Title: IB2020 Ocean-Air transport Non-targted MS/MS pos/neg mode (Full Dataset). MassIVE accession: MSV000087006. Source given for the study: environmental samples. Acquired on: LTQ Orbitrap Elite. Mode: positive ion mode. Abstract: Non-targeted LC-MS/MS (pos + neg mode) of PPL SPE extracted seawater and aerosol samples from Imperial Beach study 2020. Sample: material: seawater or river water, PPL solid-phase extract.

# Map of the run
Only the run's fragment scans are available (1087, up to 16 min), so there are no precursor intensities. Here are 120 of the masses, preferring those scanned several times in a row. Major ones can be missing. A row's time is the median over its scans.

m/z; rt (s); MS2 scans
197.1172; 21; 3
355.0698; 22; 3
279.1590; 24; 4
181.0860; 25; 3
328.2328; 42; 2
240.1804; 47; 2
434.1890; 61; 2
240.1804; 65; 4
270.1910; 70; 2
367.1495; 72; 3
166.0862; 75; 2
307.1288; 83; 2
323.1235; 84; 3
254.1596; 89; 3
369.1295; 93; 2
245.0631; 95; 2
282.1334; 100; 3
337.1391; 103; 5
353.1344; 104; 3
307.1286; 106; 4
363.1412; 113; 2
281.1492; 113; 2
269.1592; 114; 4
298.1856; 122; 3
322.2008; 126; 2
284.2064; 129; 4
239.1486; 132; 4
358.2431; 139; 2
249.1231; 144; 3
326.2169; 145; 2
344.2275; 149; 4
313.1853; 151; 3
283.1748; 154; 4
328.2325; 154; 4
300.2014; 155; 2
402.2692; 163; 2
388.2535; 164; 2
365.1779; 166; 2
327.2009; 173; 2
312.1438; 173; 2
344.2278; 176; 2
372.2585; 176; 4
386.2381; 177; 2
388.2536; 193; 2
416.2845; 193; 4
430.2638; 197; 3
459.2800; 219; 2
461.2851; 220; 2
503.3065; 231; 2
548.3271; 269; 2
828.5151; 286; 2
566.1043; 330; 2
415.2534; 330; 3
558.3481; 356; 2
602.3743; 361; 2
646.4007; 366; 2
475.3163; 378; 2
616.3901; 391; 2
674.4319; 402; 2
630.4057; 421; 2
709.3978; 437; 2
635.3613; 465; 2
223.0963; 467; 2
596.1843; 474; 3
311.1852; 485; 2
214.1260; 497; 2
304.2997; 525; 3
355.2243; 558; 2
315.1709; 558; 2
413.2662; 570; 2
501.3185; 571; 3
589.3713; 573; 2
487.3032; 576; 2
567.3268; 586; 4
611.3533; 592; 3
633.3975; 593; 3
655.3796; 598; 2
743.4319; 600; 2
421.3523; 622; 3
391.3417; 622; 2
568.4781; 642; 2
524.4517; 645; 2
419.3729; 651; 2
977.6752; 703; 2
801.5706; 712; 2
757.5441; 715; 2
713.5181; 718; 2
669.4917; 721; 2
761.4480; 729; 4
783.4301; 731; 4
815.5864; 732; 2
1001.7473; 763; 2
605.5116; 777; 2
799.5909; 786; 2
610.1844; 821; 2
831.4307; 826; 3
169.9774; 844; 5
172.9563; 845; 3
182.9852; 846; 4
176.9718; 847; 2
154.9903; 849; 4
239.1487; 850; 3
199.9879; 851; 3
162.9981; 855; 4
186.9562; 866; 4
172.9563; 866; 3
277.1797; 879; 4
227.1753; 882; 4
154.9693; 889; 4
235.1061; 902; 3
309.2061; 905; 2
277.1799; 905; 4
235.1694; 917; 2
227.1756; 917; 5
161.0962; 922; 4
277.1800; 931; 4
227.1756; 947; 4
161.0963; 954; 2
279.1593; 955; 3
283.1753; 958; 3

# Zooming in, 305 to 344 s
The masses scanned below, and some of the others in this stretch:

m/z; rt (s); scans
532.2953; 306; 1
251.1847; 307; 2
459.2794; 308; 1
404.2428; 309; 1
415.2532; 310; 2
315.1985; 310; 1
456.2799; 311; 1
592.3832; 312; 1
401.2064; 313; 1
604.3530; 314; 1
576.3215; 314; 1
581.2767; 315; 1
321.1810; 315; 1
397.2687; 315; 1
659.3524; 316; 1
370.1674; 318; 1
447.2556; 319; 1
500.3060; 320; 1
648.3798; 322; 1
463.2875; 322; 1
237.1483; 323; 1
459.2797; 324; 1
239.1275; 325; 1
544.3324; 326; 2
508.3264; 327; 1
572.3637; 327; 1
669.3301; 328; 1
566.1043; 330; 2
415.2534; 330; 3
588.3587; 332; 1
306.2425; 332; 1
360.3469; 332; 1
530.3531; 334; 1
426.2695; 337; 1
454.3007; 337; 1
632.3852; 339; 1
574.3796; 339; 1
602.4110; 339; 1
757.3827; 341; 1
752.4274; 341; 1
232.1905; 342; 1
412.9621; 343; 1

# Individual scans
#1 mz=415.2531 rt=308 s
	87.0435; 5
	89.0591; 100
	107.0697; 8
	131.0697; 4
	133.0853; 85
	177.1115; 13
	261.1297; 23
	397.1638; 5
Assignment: Tentatively Nonaethylene glycol, OCCOCCOCCOCCOCCOCCOCCOCCOCCO (C18H38O10, [M+H]+).
Ranked candidates for C18H38O10 [M+H]+: Nonaethylene glycol, OCCOCCOCCOCCOCCOCCOCCOCCOCCO: 57%; other: 43%
Fragment ions: 87.0435 C4H7O2+; 89.0591 C4H9O2+; 107.0697 C4H11O3+; 131.0697 C6H11O3+; 177.1115 C8H17O4+

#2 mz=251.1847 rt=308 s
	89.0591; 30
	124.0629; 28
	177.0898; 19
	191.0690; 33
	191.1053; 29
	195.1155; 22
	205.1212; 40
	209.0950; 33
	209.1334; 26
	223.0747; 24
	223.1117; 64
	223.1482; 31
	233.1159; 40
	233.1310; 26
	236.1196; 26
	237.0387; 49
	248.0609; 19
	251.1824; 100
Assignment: Ion formula probably C12H27O5+. This scan alone may not settle the call.

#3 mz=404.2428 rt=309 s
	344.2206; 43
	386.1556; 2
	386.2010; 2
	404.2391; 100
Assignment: Formula candidates: C23H34NO5+ 0.19. Precursor loses C2H4O2 to 344.2206.

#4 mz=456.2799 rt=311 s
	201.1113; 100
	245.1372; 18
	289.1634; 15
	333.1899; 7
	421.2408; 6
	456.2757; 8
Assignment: C20H42NO10+; most likely C20H38O10 as [M+NH4]+. No structure assigned.
Ranked candidates for C20H38O10 [M+NH4]+: O=C(O)CCCCCCC(=O)OCCOCCOCCOCCOCCOCCO (in silico): 18%; other: 82%
Fragment ions: 201.1113 C10H17O4+; 245.1372 C12H21O5+; 421.2408 C20H37O9+ loss of H2O + NH3; 456.2757 C20H42NO10+ precursor

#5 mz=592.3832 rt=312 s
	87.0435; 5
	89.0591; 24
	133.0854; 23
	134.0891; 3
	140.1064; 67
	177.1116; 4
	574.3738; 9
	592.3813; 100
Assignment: Ion formula probably C33H54NO8+. This scan alone may not settle the call.
Fragment ions: 87.0435 C4H7O2+; 140.1064 C8H14NO+; 592.3813 C33H54NO8+ precursor

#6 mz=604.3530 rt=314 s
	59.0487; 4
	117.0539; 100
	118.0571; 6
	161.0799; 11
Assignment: C26H54NO14+; most likely C26H50O14 as [M+NH4]+. No structure assigned. Class: Carboxylic acids and derivatives.
Ranked candidates for C26H50O14 [M+NH4]+: CCOC(=O)CCOCCOCCOCCOCCOCCOCCOCCOCCOCCOCC(=O)OC: 46%; COC(=O)CCOCCOCCOCCOCCOCCOCCOCCOCCOCCOCCC(=O)OC: 14%; other: 40%
Fragment ions: 59.0487 C3H7O+; 117.0539 C5H9O3+; 161.0799 C7H13O4+

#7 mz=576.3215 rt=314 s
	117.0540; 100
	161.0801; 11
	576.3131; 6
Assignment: Tentatively COC(=O)COCCOCCOCCOCCOCCOCCOCCOCCOCCOCC(=O)OC (C24H46O14, [M+NH4]+).
Ranked candidates for C24H46O14 [M+NH4]+: COC(=O)COCCOCCOCCOCCOCCOCCOCCOCCOCCOCC(=O)OC: 56%; O=C(O)CCOCCOCCOCCOCCOCCOCCOCCOCCOCCOCCC(=O)O: 8%; other: 36%
Fragment ions: 117.0540 C5H9O3+; 161.0801 C7H13O4+

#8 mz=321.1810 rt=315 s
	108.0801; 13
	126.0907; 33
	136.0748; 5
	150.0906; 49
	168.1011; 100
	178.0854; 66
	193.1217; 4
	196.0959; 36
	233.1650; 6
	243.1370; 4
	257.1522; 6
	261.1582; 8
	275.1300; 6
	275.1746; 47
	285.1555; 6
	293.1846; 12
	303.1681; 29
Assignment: The ion is C17H25N2O4+.
Fragment ions: 108.0801 C7H10N+; 126.0907 C7H12NO+; 136.0748 C8H10NO+; 150.0906 C9H12NO+; 168.1011 C9H14NO2+; 178.0854 C10H12NO2+; 193.1217 C12H17O2+; 196.0959 C10H14NO3+; 243.1370 C16H19O2+ loss of CH6N2O2; 261.1582 C15H21N2O2+ loss of C2H4O2; 275.1746 C16H23N2O2+ loss of CH2O2; 293.1846 C16H25N2O3+ loss of CO

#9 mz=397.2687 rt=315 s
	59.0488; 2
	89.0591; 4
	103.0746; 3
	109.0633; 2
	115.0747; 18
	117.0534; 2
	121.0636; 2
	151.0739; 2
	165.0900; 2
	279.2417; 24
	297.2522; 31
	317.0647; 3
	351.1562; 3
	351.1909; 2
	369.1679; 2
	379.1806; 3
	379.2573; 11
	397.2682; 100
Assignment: Ion formula probably C21H37N2O5+. This scan alone may not settle the call.
Fragment ions: 59.0488 C3H7O+; 103.0746 C5H11O2+; 115.0747 C6H11O2+; 117.0534 C5H9O3+; 121.0636 C8H9O+; 151.0739 C9H11O2+; 165.0900 C10H13O2+; 279.2417 C17H31N2O+; 297.2522 C17H33N2O2+; 379.2573 C21H35N2O4+ loss of H2O; 397.2682 C21H37N2O5+ precursor

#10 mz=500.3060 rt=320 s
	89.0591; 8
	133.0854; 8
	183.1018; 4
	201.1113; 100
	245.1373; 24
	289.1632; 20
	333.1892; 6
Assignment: C22H46NO11+; most likely C22H42O11 as [M+NH4]+. No structure assigned.
Fragment ions: 89.0591 C4H9O2+; 183.1018 C10H15O3+; 201.1113 C10H17O4+; 245.1373 C12H21O5+

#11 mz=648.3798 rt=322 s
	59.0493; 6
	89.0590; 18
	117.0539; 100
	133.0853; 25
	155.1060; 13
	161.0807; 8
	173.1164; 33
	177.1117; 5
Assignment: C28H58NO15+; most likely C28H54O15 as [M+NH4]+. No structure assigned.
Ranked candidates for C28H54O15 [M+NH4]+: CCOC(=O)CCOCCOCCOCCOCCOCCOCCOCCOCCOCCOCCOCC(=O)OC: 7%; COC(=O)COCCOCCOCCOCCOCCOCCOCCOCCOCCOCCOCCOCC1CO1 (in silico): 5%; other: 88%
Fragment ions: 59.0493 C3H7O+; 89.0590 C4H9O2+; 117.0539 C5H9O3+; 155.1060 C9H15O2+; 161.0807 C7H13O4+; 173.1164 C9H17O3+; 177.1117 C8H17O4+

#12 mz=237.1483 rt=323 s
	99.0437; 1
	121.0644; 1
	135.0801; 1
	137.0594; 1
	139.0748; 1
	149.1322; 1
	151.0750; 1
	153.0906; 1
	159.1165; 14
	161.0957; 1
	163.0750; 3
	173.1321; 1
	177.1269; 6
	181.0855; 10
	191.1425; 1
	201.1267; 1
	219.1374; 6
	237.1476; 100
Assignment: The ion is C14H21O3+.
Fragment ions: 99.0437 C5H7O2+; 121.0644 C8H9O+; 135.0801 C9H11O+; 137.0594 C8H9O2+; 139.0748 C8H11O2+ loss of C6H10O; 149.1322 C11H17+ loss of C3H4O3; 151.0750 C9H11O2+ loss of C5H10O; 153.0906 C9H13O2+ loss of C5H8O; 159.1165 C12H15+ loss of C2H6O3; 161.0957 C11H13O+ loss of C3H8O2; 163.0750 C10H11O2+ loss of C4H10O; 173.1321 C13H17+ loss of CH2O2 + H2O; 177.1269 C12H17O+ loss of C2H4O2; 181.0855 C10H13O3+ loss of C4H8; 191.1425 C13H19O+ loss of CH2O2; 201.1267 C14H17O+ loss of 2 H2O; 219.1374 C14H19O2+ loss of H2O; 237.1476 C14H21O3+ precursor

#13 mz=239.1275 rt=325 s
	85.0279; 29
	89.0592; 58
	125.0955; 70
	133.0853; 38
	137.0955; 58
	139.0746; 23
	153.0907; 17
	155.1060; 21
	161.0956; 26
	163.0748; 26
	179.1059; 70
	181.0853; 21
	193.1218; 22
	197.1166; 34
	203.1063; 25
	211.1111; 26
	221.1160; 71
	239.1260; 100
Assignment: C13H19O4+; most likely C13H18O4 as [M+H]+. No structure assigned.
Ranked candidates for C13H18O4 [M+H]+: CC1=CC(=O)C2(O1)C(C)(C)CC(=O)CC2(C)O (in silico): 8%; CC12C=CC3(OO1)C(C)(C)CCC(=O)C3(C)O2: 4%; other: 88%
Fragment ions: 85.0279 C4H5O2+; 89.0592 C4H9O2+; 125.0955 C8H13O+; 137.0955 C9H13O+; 139.0746 C8H11O2+; 153.0907 C9H13O2+ loss of C4H6O2; 155.1060 C9H15O2+ loss of C4H4O2; 161.0956 C11H13O+ loss of C2H6O3; 163.0748 C10H11O2+ loss of C3H8O2; 179.1059 C11H15O2+ loss of C2H4O2; 181.0853 C10H13O3+ loss of C3H6O; 193.1218 C12H17O2+ loss of CH2O2; 197.1166 C11H17O3+ loss of C2H2O; 203.1063 C13H15O2+ loss of 2 H2O; 221.1160 C13H17O3+ loss of H2O; 239.1260 C13H19O4+ precursor

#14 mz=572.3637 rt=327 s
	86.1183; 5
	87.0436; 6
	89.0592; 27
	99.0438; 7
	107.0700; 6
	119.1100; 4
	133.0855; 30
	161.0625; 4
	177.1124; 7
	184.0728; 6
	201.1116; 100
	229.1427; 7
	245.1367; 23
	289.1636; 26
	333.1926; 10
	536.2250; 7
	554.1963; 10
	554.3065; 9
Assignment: C26H54NO12+; most likely C26H50O12 as [M+NH4]+. No structure assigned.
Fragment ions: 87.0436 C4H7O2+; 89.0592 C4H9O2+; 99.0438 C5H7O2+; 107.0700 C4H11O3+; 177.1124 C8H17O4+; 201.1116 C10H17O4+; 229.1427 C12H21O4+; 245.1367 C12H21O5+; 289.1636 C14H25O6+

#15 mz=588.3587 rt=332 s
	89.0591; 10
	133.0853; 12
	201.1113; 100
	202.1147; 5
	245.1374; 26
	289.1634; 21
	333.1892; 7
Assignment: C26H54NO13+; most likely C26H50O13 as [M+NH4]+. No structure assigned.
Ranked candidates for C26H50O13 [M+NH4]+: O=C(CCCCCCC(=O)OCCOCCOCCOCCOCCO)OCCOCCOCCOCCO (in silico): 19%; other: 81%
Fragment ions: 89.0591 C4H9O2+; 201.1113 C10H17O4+; 245.1374 C12H21O5+; 289.1634 C14H25O6+

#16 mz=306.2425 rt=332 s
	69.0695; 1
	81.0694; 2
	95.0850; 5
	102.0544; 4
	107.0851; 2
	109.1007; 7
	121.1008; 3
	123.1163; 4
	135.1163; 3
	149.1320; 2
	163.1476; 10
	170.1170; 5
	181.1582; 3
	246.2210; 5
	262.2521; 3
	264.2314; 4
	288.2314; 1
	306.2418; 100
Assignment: The ion is C19H32NO2+.
Fragment ions: 69.0695 C5H9+; 81.0694 C6H9+; 95.0850 C7H11+; 102.0544 C4H8NO2+; 107.0851 C8H11+; 109.1007 C8H13+; 121.1008 C9H13+; 123.1163 C9H15+; 135.1163 C10H15+; 149.1320 C11H17+; 163.1476 C12H19+; 170.1170 C9H16NO2+; 181.1582 C12H21O+; 246.2210 C17H28N+ loss of C2H4O2; 262.2521 C18H32N+ loss of CO2; 264.2314 C17H30NO+ loss of C2H2O; 288.2314 C19H30NO+ loss of H2O; 306.2418 C19H32NO2+ precursor

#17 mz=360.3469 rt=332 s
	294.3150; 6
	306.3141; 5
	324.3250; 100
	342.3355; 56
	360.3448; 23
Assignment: C21H46NO3+; most likely C21H45NO3 as [M+H]+. No structure assigned.
Fragment ions: 294.3150 C20H40N+; 306.3141 C21H40N+ loss of 3 H2O; 324.3250 C21H42NO+ loss of 2 H2O; 342.3355 C21H44NO2+ loss of H2O; 360.3448 C21H46NO3+ precursor

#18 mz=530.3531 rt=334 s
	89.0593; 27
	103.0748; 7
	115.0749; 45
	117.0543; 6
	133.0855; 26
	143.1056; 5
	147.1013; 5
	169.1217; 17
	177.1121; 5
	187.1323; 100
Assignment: C24H52NO11+; most likely C24H48O11 as [M+NH4]+. No structure assigned.
Ranked candidates for C24H48O11 [M+NH4]+: O=C(CCCCCCCO)OCCOCCOCCOCCOCCOCCOCCOCCO (in silico): 20%; other: 80%
Fragment ions: 89.0593 C4H9O2+; 103.0748 C5H11O2+; 115.0749 C6H11O2+; 117.0543 C5H9O3+; 143.1056 C8H15O2+; 147.1013 C7H15O3+; 169.1217 C10H17O2+; 177.1121 C8H17O4+; 187.1323 C10H19O3+

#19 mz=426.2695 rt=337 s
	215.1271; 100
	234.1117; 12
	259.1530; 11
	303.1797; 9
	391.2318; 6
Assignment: C19H40NO9+; most likely C19H36O9 as [M+NH4]+. No structure assigned.
Ranked candidates for C19H36O9 [M+NH4]+: O=C(O)CCCCCCCC(=O)OCCOCCOCCOCCOCCO (in silico): 21%; other: 79%
Fragment ions: 215.1271 C11H19O4+; 234.1117 C13H16NO3+; 391.2318 C19H35O8+ loss of H2O + NH3

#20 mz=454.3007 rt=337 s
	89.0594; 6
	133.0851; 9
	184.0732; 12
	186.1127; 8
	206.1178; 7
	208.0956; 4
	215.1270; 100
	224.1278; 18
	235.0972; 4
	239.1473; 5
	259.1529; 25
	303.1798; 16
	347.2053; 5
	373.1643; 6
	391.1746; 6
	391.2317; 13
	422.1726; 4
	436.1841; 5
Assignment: Ion formula probably C21H44NO9+.
Fragment ions: 89.0594 C4H9O2+; 186.1127 C9H16NO3+; 208.0956 C11H14NO3+; 215.1270 C11H19O4+; 224.1278 C12H18NO3+; 239.1473 C10H23O6+; 391.2317 C19H35O8+

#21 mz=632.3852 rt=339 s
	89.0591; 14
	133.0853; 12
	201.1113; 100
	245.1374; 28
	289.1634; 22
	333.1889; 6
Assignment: C28H58NO14+; most likely C28H54O14 as [M+NH4]+. No structure assigned.
Ranked candidates for C28H54O14 [M+NH4]+: O=C(CCCCCCC(=O)OCCOCCOCCOCCOCCO)OCCOCCOCCOCCOCCO (in silico): 13%; O=C(O)CCCCCCC(=O)OCCOCCOCCOCCOCCOCCOCCOCCOCCOCCO (in silico): 6%; other: 81%
Fragment ions: 89.0591 C4H9O2+; 201.1113 C10H17O4+; 245.1374 C12H21O5+; 289.1634 C14H25O6+; 333.1889 C16H29O7+

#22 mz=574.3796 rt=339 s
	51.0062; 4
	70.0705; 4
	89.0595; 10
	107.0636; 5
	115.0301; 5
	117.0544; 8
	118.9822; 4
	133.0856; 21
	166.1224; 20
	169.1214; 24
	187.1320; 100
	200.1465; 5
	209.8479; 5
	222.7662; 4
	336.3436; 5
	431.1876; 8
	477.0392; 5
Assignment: C26H56NO12+; most likely C26H52O12 as [M+NH4]+. No structure assigned.
Ranked candidates for C26H52O12 [M+NH4]+: O=C(CCCCCCCO)OCCOCCOCCOCCOCCOCCOCCOCCOCCO (in silico): 16%; CCCCCC(O)CC(=O)OCCOCCOCCOCCOCCOCCOCCOCCOCCO (in silico): 3%; other: 81%
Fragment ions: 89.0595 C4H9O2+; 117.0544 C5H9O3+; 166.1224 C10H16NO+; 169.1214 C10H17O2+; 187.1320 C10H19O3+

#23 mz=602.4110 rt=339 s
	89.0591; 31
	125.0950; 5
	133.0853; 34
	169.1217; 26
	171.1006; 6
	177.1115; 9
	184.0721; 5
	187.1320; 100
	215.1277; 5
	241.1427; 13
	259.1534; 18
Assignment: C28H60NO12+; most likely C28H56O12 as [M+NH4]+. No structure assigned.
Fragment ions: 89.0591 C4H9O2+; 125.0950 C8H13O+; 169.1217 C10H17O2+; 171.1006 C9H15O3+; 177.1115 C8H17O4+; 187.1320 C10H19O3+; 215.1277 C11H19O4+; 241.1427 C13H21O4+; 259.1534 C13H23O5+

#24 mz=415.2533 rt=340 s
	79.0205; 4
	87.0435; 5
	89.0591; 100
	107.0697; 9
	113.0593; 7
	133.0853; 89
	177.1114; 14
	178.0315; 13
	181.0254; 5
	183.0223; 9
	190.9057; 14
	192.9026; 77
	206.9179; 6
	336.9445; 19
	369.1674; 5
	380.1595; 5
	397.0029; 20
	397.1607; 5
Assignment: Tentatively Nonaethylene glycol, OCCOCCOCCOCCOCCOCCOCCOCCOCCO (C18H38O10, [M+H]+).
Ranked candidates for C18H38O10 [M+H]+: Nonaethylene glycol, OCCOCCOCCOCCOCCOCCOCCOCCOCCO: 53%; other: 47%
Fragment ions: 87.0435 C4H7O2+; 89.0591 C4H9O2+; 107.0697 C4H11O3+; 113.0593 C6H9O2+; 177.1114 C8H17O4+

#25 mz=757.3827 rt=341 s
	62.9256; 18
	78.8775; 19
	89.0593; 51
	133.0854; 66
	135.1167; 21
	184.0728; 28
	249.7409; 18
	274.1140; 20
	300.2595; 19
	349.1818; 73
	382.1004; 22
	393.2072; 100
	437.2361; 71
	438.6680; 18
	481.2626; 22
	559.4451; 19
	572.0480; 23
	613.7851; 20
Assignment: Tentatively COC(=O)COCCOCCOCCOCCOCCOCCOCCOCCOCCOCCOCCOCCOCCOCC(=O)OC (C32H62O18, [M+Na]+). Class: Carboxylic acids and derivatives. This ion alone may not settle the call.
Fragment ions: 89.0593 C4H9O2+; 135.1167 C10H15+; 349.1818 C14H30NaO8+; 393.2072 C16H34NaO9+; 437.2361 C20H37O10+; 481.2626 C22H41O11+

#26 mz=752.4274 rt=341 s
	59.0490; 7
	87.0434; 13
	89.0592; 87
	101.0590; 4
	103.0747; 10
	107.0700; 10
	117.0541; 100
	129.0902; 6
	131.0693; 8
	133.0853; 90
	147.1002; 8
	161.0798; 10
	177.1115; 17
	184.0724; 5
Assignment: Comes out with scan 25, and together they fit one molecule, C32H62O18, as [M+Na]+ there and [M+NH4]+ here. Tentatively COC(=O)COCCOCCOCCOCCOCCOCCOCCOCCOCCOCCOCCOCCOCCOCC(=O)OC (C32H62O18, [M+NH4]+).
Ranked candidates for C32H62O18 [M+NH4]+: COC(=O)COCCOCCOCCOCCOCCOCCOCCOCCOCCOCCOCCOCCOCCOCC(=O)OC: 58%; O=C(O)CCOCCOCCOCCOCCOCCOCCOCCOCCOCCOCCOCCOCCOCCOCCC(=O)O: 11%; other: 31%
Fragment ions: 59.0490 C3H7O+; 87.0434 C4H7O2+; 89.0592 C4H9O2+; 101.0590 C5H9O2+; 103.0747 C5H11O2+; 107.0700 C4H11O3+; 117.0541 C5H9O3+; 129.0902 C7H13O2+; 131.0693 C6H11O3+; 147.1002 C7H15O3+; 161.0798 C7H13O4+; 177.1115 C8H17O4+

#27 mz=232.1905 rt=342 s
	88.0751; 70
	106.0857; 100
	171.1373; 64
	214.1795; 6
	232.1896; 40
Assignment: C12H26NO3+; most likely C12H25NO3 as [M+H]+. No structure assigned.
Ranked candidates for C12H25NO3 [M+H]+: N,N-bis(2-hydroxyethyl)octanamide, CCCCCCCC(=O)N(CCO)CCO: 41%; 2-(2-hydroxyethylamino)ethyl octanoate, CCCCCCCC(=O)OCCNCCO: 20%; other: 39%
Fragment ions: 88.0751 C4H10NO+; 106.0857 C4H12NO2+; 171.1373 C10H19O2+ loss of C2H7NO; 214.1795 C12H24NO2+ loss of H2O; 232.1896 C12H26NO3+ precursor

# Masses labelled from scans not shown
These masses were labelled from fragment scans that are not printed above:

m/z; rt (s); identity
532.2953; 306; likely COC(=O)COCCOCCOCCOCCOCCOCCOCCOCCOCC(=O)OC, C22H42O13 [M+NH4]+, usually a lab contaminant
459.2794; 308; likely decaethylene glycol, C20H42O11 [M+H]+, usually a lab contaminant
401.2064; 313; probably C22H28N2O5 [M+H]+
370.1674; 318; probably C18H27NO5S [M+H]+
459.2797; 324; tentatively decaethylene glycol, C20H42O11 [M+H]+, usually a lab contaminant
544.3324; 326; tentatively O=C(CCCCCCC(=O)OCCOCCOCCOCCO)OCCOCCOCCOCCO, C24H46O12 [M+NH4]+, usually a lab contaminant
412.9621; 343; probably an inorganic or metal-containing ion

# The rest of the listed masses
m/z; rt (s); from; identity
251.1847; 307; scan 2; tentatively C12H27O5+
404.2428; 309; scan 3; unassigned
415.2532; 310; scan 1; tentatively Nonaethylene glycol, C18H38O10 [M+H]+, usually a lab contaminant
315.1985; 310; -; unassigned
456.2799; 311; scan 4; probably C20H38O10 [M+NH4]+, in a PEG-type series, so probably a contaminant
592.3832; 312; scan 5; tentatively C33H54NO8+
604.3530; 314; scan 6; probably C26H50O14 [M+NH4]+
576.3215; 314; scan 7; tentatively COC(=O)COCCOCCOCCOCCOCCOCCOCCOCCOCCOCC(=O)OC, C24H46O14 [M+NH4]+, usually a lab contaminant
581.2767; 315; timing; probably [M+Na]+ of the molecule that gives 576.3215 (tentatively COC(=O)COCCOCCOCCOCCOCCOCCOCCOCCOCCOCC(=O)OC), usually a lab contaminant
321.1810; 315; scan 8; C17H25N2O4+
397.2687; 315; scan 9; tentatively C21H37N2O5+
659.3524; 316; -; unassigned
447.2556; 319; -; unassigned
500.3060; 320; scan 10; probably C22H42O11 [M+NH4]+, in a PEG-type series, so probably a contaminant
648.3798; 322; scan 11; probably C28H54O15 [M+NH4]+
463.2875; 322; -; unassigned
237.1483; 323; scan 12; C14H21O3+
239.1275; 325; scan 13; probably C13H18O4 [M+H]+
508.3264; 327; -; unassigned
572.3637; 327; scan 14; probably C26H50O12 [M+NH4]+
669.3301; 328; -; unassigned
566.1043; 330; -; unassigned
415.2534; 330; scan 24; tentatively Nonaethylene glycol, C18H38O10 [M+H]+, usually a lab contaminant
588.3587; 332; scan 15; probably C26H50O13 [M+NH4]+, in a PEG-type series, so probably a contaminant
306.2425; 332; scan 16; C19H32NO2+
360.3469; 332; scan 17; probably C21H45NO3 [M+H]+
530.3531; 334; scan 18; probably C24H48O11 [M+NH4]+
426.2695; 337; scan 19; probably C19H36O9 [M+NH4]+, in a PEG-type series, so probably a contaminant
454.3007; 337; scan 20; tentatively C21H44NO9+, in a PEG-type series, so probably a contaminant
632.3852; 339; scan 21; probably C28H54O14 [M+NH4]+, in a PEG-type series, so probably a contaminant
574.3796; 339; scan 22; probably C26H52O12 [M+NH4]+
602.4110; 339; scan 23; probably C28H56O12 [M+NH4]+
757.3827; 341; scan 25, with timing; probably [M+Na]+ of the molecule that gives 752.4274 (C32H62O18), usually a lab contaminant
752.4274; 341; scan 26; tentatively COC(=O)COCCOCCOCCOCCOCCOCCOCCOCCOCCOCCOCCOCCOCCOCC(=O)OC, C32H62O18 [M+NH4]+, usually a lab contaminant
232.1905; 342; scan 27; probably C12H25NO3 [M+H]+

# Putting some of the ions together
- At 314 s, 2 masses probably come from one molecule, tentatively COC(=O)COCCOCCOCCOCCOCCOCCOCCOCCOCCOCC(=O)OC (C24H46O14), usually a lab contaminant: 576.3215 [M+NH4]+ and 581.2767 [M+Na]+.
- At 341 s, 2 masses probably come from one molecule, tentatively COC(=O)COCCOCCOCCOCCOCCOCCOCCOCCOCCOCCOCCOCCOCCOCC(=O)OC (C32H62O18), usually a lab contaminant: 752.4274 [M+NH4]+ and 757.3827 [M+Na]+.